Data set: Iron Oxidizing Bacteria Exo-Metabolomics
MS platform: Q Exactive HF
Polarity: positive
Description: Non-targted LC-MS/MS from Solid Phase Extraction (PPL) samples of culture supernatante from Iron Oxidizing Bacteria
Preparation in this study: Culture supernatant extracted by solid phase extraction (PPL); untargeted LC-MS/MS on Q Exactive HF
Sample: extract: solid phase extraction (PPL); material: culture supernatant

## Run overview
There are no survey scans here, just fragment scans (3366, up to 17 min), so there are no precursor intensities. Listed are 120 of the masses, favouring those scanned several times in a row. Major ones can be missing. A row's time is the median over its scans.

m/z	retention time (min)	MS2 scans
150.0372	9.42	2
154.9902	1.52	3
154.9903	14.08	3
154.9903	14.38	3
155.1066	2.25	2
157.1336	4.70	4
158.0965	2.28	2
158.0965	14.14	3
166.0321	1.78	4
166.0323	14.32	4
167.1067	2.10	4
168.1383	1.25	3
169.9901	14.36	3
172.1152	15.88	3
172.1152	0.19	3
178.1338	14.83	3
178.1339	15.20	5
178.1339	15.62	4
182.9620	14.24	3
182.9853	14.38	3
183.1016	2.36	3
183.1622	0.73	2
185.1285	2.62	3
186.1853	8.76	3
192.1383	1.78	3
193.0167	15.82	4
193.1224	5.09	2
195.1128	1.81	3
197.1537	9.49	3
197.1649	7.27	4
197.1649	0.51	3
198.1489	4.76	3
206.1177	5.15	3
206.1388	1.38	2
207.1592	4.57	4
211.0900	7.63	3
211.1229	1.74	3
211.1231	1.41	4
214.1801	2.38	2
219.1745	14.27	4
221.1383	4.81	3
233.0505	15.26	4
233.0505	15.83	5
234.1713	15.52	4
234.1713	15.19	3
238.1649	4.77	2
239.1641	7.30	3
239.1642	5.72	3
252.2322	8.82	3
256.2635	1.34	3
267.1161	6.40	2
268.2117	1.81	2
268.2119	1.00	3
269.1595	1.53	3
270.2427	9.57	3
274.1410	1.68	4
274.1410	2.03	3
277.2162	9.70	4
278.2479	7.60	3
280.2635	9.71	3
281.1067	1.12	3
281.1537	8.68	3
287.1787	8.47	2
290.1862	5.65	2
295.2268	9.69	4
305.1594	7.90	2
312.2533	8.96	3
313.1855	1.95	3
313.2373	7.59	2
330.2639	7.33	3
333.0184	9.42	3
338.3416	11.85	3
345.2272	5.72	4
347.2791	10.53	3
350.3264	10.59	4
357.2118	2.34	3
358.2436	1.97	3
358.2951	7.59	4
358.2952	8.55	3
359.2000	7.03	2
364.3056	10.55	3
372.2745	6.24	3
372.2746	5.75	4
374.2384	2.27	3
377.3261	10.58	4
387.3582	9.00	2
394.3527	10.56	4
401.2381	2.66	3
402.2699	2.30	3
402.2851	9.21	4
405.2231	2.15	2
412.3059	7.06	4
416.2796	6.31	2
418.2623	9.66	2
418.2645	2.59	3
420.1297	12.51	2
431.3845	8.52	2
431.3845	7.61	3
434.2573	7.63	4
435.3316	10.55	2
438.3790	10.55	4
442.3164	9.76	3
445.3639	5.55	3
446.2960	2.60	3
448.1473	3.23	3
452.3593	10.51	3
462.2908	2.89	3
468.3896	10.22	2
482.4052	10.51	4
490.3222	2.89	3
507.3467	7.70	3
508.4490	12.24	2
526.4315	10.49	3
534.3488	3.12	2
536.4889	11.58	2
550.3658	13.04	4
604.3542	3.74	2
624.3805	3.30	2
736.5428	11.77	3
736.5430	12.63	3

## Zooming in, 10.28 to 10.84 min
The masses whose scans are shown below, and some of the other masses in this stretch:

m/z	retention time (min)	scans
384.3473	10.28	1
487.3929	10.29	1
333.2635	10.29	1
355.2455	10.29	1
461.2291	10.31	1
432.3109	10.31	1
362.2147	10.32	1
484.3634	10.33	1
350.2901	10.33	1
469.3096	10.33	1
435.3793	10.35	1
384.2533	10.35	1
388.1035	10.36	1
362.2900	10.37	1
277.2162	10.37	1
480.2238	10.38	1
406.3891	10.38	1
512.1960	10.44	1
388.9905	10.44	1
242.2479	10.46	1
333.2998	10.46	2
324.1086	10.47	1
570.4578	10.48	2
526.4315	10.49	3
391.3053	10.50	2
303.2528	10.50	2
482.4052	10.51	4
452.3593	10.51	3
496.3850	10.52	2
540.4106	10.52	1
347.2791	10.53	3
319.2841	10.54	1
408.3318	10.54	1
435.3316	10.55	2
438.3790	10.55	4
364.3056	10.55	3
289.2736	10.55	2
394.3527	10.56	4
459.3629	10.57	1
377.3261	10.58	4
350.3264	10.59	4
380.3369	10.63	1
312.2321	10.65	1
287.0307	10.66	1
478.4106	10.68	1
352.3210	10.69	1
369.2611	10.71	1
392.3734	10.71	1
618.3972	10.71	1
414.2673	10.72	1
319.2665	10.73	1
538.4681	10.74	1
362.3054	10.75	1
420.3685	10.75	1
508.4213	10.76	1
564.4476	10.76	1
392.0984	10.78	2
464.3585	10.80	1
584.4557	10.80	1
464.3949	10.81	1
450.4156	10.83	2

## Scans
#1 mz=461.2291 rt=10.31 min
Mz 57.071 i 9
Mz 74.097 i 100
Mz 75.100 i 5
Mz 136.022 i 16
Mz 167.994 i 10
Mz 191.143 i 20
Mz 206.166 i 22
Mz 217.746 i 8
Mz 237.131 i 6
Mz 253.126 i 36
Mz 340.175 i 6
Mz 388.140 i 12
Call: Fragments with one fitting formula: 74.097 C4H12N+, 57.071 C4H9+.

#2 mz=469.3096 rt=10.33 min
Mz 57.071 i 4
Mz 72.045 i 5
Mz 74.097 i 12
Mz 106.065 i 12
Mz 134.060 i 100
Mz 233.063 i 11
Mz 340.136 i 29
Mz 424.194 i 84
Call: Fragments with one fitting formula: 134.060 C8H8NO+, 106.065 C7H8N+, 74.097 C4H12N+, 72.045 C3H6NO+.

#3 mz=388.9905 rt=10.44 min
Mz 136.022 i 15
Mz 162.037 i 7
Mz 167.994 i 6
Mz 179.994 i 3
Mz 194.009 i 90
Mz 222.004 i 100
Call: Ranked ion formulas (unconfirmed): C13H10FN2O7S2+ 0.11.

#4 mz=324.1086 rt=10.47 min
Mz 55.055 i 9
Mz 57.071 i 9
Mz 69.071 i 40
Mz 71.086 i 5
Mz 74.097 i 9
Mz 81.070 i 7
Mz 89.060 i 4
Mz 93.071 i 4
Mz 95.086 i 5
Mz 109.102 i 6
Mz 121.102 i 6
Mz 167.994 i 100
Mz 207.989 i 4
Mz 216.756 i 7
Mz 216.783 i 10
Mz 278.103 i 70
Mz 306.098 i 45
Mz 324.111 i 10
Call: Precursor loses H2O to 306.098, CH2O2 to 278.103. Ranked ion formulas (unconfirmed): C15H18NO7+ 0.86. The first would be C15H17NO7 as [M+H]+. If C15H18NO7+: assigned ions: 306.098 C15H16NO6+, 278.103 C14H16NO5+, 121.102 C9H13+, 109.102 C8H13+, 95.086 C7H11+, 93.071 C7H9+, 81.070 C6H9+, 74.097 C4H12N+, 71.086 C5H11+, 69.071 C5H9+, 57.071 C4H9+, 55.055 C4H7+.

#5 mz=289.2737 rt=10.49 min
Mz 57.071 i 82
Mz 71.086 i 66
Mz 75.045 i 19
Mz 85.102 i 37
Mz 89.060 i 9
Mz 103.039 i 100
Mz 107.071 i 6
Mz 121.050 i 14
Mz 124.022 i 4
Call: C17H37O3+; most likely C17H36O3 as [M+H]+. No structure assigned. Estimated probability 0.92. Class: Glycerolipids.
Peak formulas, by exact mass: m/z 107.071 C4H11O3+; m/z 85.102 C6H13+; m/z 75.045 C3H7O2+; m/z 71.086 C5H11+; m/z 57.071 C4H9+
Possible structures for C17H36O3 [M+H]+ (probability): 2-methoxy-3-tridecoxypropan-1-ol, CCCCCCCCCCCCCOCC(CO)OC 9%; 2-(2-tridecoxyethoxy)ethanol, CCCCCCCCCCCCCOCCOCCO 4%; other 87%

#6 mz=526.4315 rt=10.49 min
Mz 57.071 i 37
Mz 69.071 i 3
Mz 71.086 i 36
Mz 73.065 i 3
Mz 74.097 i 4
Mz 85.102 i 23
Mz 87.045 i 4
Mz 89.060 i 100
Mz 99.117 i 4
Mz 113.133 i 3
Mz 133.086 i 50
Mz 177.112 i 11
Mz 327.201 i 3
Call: Tentatively CCCCCCCCCCCCCOCCOCCOCCOCCOCCOCCOCCO or a related isomer (C27H56O8, [M+NH4]+). Estimated probability 0.69. Class: Organooxygen compounds.
Peak formulas, by exact mass: m/z 85.102 C6H13+; m/z 71.086 C5H11+; m/z 57.071 C4H9+

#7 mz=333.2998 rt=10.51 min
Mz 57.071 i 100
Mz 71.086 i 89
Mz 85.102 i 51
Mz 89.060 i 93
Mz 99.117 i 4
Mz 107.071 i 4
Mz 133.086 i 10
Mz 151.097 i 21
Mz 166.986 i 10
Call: Tentatively 2-[2-(2-tridecoxyethoxy)ethoxy]ethanol, CCCCCCCCCCCCCOCCOCCOCCO or a related isomer (C19H40O4, [M+H]+). Estimated probability 0.64. Class: Organooxygen compounds.
Peak formulas, by exact mass: m/z 151.097 C6H15O4+; m/z 85.102 C6H13+; m/z 71.086 C5H11+; m/z 57.071 C4H9+

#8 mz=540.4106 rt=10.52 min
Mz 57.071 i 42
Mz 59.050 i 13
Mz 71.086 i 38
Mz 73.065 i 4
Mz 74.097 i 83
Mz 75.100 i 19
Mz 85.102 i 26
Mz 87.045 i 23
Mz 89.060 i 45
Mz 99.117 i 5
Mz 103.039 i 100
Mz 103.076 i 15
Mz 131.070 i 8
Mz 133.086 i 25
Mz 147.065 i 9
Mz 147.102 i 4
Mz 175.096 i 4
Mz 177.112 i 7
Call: Ion formula probably C27H58NO9+. Estimated probability 0.53.
Peak formulas, by exact mass: m/z 177.112 C8H17O4+; m/z 147.065 C6H11O4+; m/z 133.086 C6H13O3+; m/z 131.070 C6H11O3+; m/z 103.076 C5H11O2+; m/z 103.039 C4H7O3+; m/z 99.117 C7H15+; m/z 89.060 C4H9O2+; m/z 87.045 C4H7O2+; m/z 85.102 C6H13+; m/z 71.086 C5H11+; m/z 59.050 C3H7O+; m/z 57.071 C4H9+

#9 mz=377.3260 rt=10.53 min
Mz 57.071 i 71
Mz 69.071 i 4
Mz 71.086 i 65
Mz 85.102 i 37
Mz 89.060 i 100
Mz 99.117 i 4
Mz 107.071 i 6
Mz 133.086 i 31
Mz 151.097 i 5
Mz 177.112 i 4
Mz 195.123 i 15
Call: Tentatively 2-[2-[2-(2-tridecoxyethoxy)ethoxy]ethoxy]ethanol, CCCCCCCCCCCCCOCCOCCOCCOCCO or a related isomer (C21H44O5, [M+H]+). Estimated probability 0.58. Class: Organooxygen compounds.
Peak formulas, by exact mass: m/z 195.123 C8H19O5+; m/z 151.097 C6H15O4+; m/z 107.071 C4H11O3+; m/z 85.102 C6H13+; m/z 71.086 C5H11+; m/z 57.071 C4H9+

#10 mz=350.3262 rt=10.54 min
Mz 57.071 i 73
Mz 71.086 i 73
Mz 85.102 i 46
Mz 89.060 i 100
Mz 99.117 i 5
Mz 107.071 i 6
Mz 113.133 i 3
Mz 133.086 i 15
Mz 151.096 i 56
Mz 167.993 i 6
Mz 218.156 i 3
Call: Tentatively 2-[2-(2-tridecoxyethoxy)ethoxy]ethanol, CCCCCCCCCCCCCOCCOCCOCCO or a related isomer (C19H40O4, [M+NH4]+). Estimated probability 0.58. Class: Organooxygen compounds.
Peak formulas, by exact mass: m/z 151.096 C6H15O4+; m/z 107.071 C4H11O3+; m/z 99.117 C7H15+; m/z 85.102 C6H13+; m/z 71.086 C5H11+; m/z 57.071 C4H9+

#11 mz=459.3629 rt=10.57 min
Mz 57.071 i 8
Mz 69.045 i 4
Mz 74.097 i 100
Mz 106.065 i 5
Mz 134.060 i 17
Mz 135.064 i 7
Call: Fragments with one fitting formula: 134.060 C8H8NO+, 74.097 C4H12N+.

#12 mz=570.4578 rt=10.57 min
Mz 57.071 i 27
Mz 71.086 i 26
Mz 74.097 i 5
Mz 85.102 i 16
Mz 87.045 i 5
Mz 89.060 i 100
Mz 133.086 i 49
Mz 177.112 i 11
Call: Tentatively CCCCCCCCCCCCCOCCOCCOCCOCCOCCOCCOCCOCCO or a related isomer (C29H60O9, [M+NH4]+). Estimated probability 0.52. Class: Organooxygen compounds.
Peak formulas, by exact mass: m/z 177.112 C8H17O4+; m/z 133.086 C6H13O3+; m/z 89.060 C4H9O2+; m/z 87.045 C4H7O2+; m/z 85.102 C6H13+; m/z 71.086 C5H11+; m/z 57.071 C4H9+
Possible structures for C29H60O9 [M+NH4]+ (probability): CCCCCCCCCCCCCOCCOCCOCCOCCOCCOCCOCCOCCO 41%; CC(C)CCCCCCCCCCOCCOCCOCCOCCOCCOCCOCCOCCO 10%; other 49%

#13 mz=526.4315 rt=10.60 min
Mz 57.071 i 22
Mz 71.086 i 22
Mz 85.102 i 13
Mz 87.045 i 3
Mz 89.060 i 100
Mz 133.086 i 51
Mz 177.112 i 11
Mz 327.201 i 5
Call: Tentatively CCCCCCCCCCCCCOCCOCCOCCOCCOCCOCCOCCO or a related isomer (C27H56O8, [M+NH4]+). Estimated probability 0.70.
Peak formulas, by exact mass: m/z 85.102 C6H13+; m/z 71.086 C5H11+; m/z 57.071 C4H9+

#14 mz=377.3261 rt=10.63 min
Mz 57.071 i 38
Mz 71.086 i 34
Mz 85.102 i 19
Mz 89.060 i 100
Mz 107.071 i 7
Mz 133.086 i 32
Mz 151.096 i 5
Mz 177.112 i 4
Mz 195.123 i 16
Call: Tentatively 2-[2-[2-(2-tridecoxyethoxy)ethoxy]ethoxy]ethanol, CCCCCCCCCCCCCOCCOCCOCCOCCO or a related isomer (C21H44O5, [M+H]+). Estimated probability 0.58. Class: Organooxygen compounds.
Peak formulas, by exact mass: m/z 195.123 C8H19O5+; m/z 151.096 C6H15O4+; m/z 107.071 C4H11O3+; m/z 85.102 C6H13+; m/z 71.086 C5H11+; m/z 57.071 C4H9+

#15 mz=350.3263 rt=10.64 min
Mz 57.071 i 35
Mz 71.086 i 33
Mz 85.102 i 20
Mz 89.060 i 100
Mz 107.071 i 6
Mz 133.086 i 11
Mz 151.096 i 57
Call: Tentatively 2-[2-(2-tridecoxyethoxy)ethoxy]ethanol, CCCCCCCCCCCCCOCCOCCOCCO or a related isomer (C19H40O4, [M+NH4]+). Estimated probability 0.58. Class: Organooxygen compounds.
Peak formulas, by exact mass: m/z 151.096 C6H15O4+; m/z 107.071 C4H11O3+; m/z 85.102 C6H13+; m/z 71.086 C5H11+; m/z 57.071 C4H9+

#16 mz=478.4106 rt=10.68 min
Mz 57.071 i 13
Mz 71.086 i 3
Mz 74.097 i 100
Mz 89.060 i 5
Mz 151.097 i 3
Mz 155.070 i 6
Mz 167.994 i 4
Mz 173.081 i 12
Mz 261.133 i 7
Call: Ranked ion formulas (unconfirmed): C26H56NO6+ 0.86. If C26H56NO6+: fragment formulas: 173.081 C8H13O4+, 155.070 C8H11O3+, 57.071 C4H9+.

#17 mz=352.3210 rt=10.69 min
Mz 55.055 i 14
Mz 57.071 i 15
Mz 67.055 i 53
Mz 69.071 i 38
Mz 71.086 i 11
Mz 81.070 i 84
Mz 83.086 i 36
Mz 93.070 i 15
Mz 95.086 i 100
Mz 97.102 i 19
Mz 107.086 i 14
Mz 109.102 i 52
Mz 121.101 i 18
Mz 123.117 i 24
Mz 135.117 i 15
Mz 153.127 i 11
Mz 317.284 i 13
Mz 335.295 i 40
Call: Ion formula C22H42NO2+; adduct and structure open. Estimated probability 1.00. Class: Fatty Acyls.
Peak formulas, by exact mass: m/z 335.295 C22H39O2+ loss of NH3; m/z 153.127 C10H17O+; m/z 135.117 C10H15+; m/z 123.117 C9H15+; m/z 121.101 C9H13+; m/z 109.102 C8H13+; m/z 107.086 C8H11+; m/z 97.102 C7H13+; m/z 95.086 C7H11+; m/z 93.070 C7H9+; m/z 83.086 C6H11+; m/z 81.070 C6H9+; m/z 71.086 C5H11+; m/z 69.071 C5H9+; m/z 67.055 C5H7+; m/z 57.071 C4H9+; m/z 55.055 C4H7+

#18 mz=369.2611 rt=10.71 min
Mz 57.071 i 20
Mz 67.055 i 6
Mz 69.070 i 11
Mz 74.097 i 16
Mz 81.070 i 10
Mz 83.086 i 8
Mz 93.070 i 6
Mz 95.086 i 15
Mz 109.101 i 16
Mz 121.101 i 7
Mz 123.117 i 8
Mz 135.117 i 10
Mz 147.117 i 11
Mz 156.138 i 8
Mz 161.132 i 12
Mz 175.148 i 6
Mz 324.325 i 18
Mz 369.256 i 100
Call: Fragments with one fitting formula: 156.138 C9H18NO+, 147.117 C11H15+, 123.117 C9H15+, 121.101 C9H13+, 109.101 C8H13+, 95.086 C7H11+, 93.070 C7H9+, 83.086 C6H11+, 81.070 C6H9+, 74.097 C4H12N+, 69.070 C5H9+, 67.055 C5H7+.

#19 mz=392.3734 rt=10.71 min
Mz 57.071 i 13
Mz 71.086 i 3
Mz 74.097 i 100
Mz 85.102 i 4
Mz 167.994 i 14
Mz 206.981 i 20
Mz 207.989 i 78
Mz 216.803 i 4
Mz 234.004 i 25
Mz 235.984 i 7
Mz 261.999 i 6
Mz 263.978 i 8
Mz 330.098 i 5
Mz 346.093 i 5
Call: Ion formula probably C22H50NO4+. Some main peaks are unassigned, so the spectrum may be mixed.

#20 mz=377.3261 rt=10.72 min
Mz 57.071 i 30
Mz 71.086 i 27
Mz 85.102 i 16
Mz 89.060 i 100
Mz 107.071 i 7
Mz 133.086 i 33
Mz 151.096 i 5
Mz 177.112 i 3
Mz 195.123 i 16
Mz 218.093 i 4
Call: Tentatively 2-[2-[2-(2-tridecoxyethoxy)ethoxy]ethoxy]ethanol, CCCCCCCCCCCCCOCCOCCOCCOCCO or a related isomer (C21H44O5, [M+H]+). Estimated probability 0.58. Class: Organooxygen compounds.
Peak formulas, by exact mass: m/z 195.123 C8H19O5+; m/z 151.096 C6H15O4+; m/z 107.071 C4H11O3+; m/z 85.102 C6H13+; m/z 71.086 C5H11+; m/z 57.071 C4H9+

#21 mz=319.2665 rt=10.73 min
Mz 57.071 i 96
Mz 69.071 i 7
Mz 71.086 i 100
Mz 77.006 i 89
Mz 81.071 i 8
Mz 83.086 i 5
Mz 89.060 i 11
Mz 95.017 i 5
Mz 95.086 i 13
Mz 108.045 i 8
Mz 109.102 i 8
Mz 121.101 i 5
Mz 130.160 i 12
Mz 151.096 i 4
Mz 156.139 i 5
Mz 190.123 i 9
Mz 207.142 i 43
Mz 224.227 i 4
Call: C18H39O2S+; most likely C18H38O2S as [M+H]+. No structure assigned. Estimated probability 0.78.
Peak formulas, by exact mass: m/z 207.142 C10H23O2S+; m/z 121.101 C9H13+; m/z 109.102 C8H13+; m/z 95.086 C7H11+; m/z 95.017 C2H7O2S+; m/z 83.086 C6H11+; m/z 81.071 C6H9+; m/z 77.006 C2H5OS+; m/z 71.086 C5H11+; m/z 69.071 C5H9+; m/z 57.071 C4H9+

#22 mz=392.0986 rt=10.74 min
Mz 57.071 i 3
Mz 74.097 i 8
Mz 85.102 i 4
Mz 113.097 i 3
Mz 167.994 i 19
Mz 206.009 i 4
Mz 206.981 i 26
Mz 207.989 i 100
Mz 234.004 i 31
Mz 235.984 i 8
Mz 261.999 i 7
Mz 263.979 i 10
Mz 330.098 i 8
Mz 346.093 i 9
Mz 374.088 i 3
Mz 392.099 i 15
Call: Ranked ion formulas (unconfirmed): C18H18NO9+ 0.78. The first would be C18H17NO9 as [M+H]+. If C18H18NO9+: assigned ions: 346.093 C17H16NO7+, 330.098 C17H16NO6+.

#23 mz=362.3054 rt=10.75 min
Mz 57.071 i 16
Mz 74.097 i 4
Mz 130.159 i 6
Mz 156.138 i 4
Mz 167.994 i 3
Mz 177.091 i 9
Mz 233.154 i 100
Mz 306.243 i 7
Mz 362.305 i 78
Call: Ion formula C23H40NO2+; adduct and structure open. Estimated probability 1.00. Class: Benzene and substituted derivatives.
Peak formulas, by exact mass: m/z 362.305 precursor; m/z 306.243 C19H32NO2+ loss of C4H8; m/z 233.154 C15H21O2+; m/z 177.091 C11H13O2+; m/z 156.138 C9H18NO+; m/z 130.159 C8H20N+; m/z 57.071 C4H9+

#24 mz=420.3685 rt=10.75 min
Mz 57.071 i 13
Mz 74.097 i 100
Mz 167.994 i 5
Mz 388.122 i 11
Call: Ion formula probably C23H50NO5+. Estimated probability 0.66.
Peak formulas, by exact mass: m/z 74.097 C4H12N+; m/z 57.071 C4H9+

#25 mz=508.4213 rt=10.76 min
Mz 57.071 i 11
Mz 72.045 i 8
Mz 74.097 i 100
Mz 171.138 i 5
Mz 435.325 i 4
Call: Ranked ion formulas (unconfirmed): C27H58NO7+ 0.76. If C27H58NO7+: fragment formulas: 171.138 C10H19O2+, 57.071 C4H9+.

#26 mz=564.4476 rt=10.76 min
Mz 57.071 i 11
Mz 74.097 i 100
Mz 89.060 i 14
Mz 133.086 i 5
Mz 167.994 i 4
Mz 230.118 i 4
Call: Fragments with one fitting formula: 89.060 C4H9O2+, 74.097 C4H12N+. Ranked ion formulas (unconfirmed): C30H62NO8+ 0.85.

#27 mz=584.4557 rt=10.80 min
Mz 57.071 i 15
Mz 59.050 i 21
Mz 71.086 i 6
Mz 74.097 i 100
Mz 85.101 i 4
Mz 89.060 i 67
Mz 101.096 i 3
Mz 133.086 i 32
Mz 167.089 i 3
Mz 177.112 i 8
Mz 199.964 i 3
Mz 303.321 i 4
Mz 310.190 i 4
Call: Fragments with one fitting formula: 133.086 C6H13O3+, 89.060 C4H9O2+, 74.097 C4H12N+, 71.086 C5H11+. Often a marker: 133.086 (polyethylene glycol unit), 89.060 (polyethylene glycol unit); isomers are possible.

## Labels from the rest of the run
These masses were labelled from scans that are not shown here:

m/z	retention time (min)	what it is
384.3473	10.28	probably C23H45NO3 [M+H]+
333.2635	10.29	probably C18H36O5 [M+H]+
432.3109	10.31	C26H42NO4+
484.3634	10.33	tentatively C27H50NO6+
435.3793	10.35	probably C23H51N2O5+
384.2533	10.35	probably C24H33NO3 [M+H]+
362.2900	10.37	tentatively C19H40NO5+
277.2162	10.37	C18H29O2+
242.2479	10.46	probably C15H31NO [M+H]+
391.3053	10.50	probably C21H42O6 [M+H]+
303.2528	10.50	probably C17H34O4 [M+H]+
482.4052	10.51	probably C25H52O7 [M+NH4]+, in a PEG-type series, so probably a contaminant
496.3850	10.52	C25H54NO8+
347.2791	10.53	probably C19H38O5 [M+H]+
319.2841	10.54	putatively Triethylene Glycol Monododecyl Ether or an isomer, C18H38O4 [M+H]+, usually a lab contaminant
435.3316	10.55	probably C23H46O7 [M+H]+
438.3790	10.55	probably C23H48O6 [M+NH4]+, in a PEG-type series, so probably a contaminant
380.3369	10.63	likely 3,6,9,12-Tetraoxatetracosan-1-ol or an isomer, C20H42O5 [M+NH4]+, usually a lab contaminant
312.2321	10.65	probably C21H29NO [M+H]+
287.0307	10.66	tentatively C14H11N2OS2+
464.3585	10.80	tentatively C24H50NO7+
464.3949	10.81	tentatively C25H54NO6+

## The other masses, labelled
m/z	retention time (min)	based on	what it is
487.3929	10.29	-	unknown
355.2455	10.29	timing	probably [M+Na]+ of the molecule that gives 333.2635 (C18H36O5)
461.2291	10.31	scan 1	unknown
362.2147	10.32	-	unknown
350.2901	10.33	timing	probably [M+NH4]+ of the molecule that gives 333.2635 (C18H36O5)
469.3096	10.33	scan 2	unknown
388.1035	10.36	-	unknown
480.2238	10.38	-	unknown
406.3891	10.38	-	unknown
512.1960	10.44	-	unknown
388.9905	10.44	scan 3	unknown
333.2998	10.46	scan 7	tentatively 2-[2-(2-tridecoxyethoxy)ethoxy]ethanol or an isomer, C19H40O4 [M+H]+, usually a lab contaminant
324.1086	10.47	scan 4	unknown
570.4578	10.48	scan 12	tentatively CCCCCCCCCCCCCOCCOCCOCCOCCOCCOCCOCCOCCO or an isomer, C29H60O9 [M+NH4]+, usually a lab contaminant
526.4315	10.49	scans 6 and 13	tentatively CCCCCCCCCCCCCOCCOCCOCCOCCOCCOCCOCCO or an isomer, C27H56O8 [M+NH4]+, usually a lab contaminant
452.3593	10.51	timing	probably [M+NH4]+ of the molecule that gives 435.3316 (C23H46O7)
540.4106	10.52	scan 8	tentatively C27H58NO9+
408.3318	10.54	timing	probably [M+NH4]+ of the molecule that gives 391.3053 (C21H42O6)
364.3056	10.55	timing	probably [M+NH4]+ of the molecule that gives 347.2791 (C19H38O5)
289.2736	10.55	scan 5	probably C17H36O3 [M+H]+
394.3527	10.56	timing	probably [M+NH4]+ of the molecule that gives 377.3261 (C21H44O5), usually a lab contaminant
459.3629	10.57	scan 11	unknown
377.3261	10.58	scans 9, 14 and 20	tentatively 2-[2-[2-(2-tridecoxyethoxy)ethoxy]ethoxy]ethanol or an isomer, C21H44O5 [M+H]+, usually a lab contaminant
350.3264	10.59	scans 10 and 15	tentatively 2-[2-(2-tridecoxyethoxy)ethoxy]ethanol or an isomer, C19H40O4 [M+NH4]+, usually a lab contaminant
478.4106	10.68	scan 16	unknown
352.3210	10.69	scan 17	C22H42NO2+
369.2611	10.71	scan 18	unknown
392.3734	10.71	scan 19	tentatively C22H50NO4+ (the spectrum may be mixed)
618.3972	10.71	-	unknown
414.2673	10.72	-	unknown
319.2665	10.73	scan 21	probably C18H38O2S [M+H]+
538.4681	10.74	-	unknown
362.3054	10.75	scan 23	C23H40NO2+
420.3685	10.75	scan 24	tentatively C23H50NO5+
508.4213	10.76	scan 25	unknown
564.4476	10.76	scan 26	unknown
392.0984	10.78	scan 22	unknown
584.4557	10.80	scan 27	unknown
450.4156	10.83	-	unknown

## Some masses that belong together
- At 10.29 min, 3 masses probably come from one molecule, C18H36O5: 333.2635 [M+H]+, 355.2455 [M+Na]+ and 350.2901 [M+NH4]+.
- At 10.50 min, 2 masses probably come from one molecule, C21H42O6: 391.3053 [M+H]+ and 408.3318 [M+NH4]+.
- At 10.53 min, 2 masses probably come from one molecule, C19H38O5: 347.2791 [M+H]+ and 364.3056 [M+NH4]+.
- At 10.55 min, 2 masses probably come from one molecule, C23H46O7: 435.3316 [M+H]+ and 452.3593 [M+NH4]+.
- At 10.58 min, 2 masses probably come from one molecule, tentatively 2-[2-[2-(2-tridecoxyethoxy)ethoxy]ethoxy]ethanol or an isomer (C21H44O5), usually a lab contaminant: 377.3261 [M+H]+ and 394.3527 [M+NH4]+.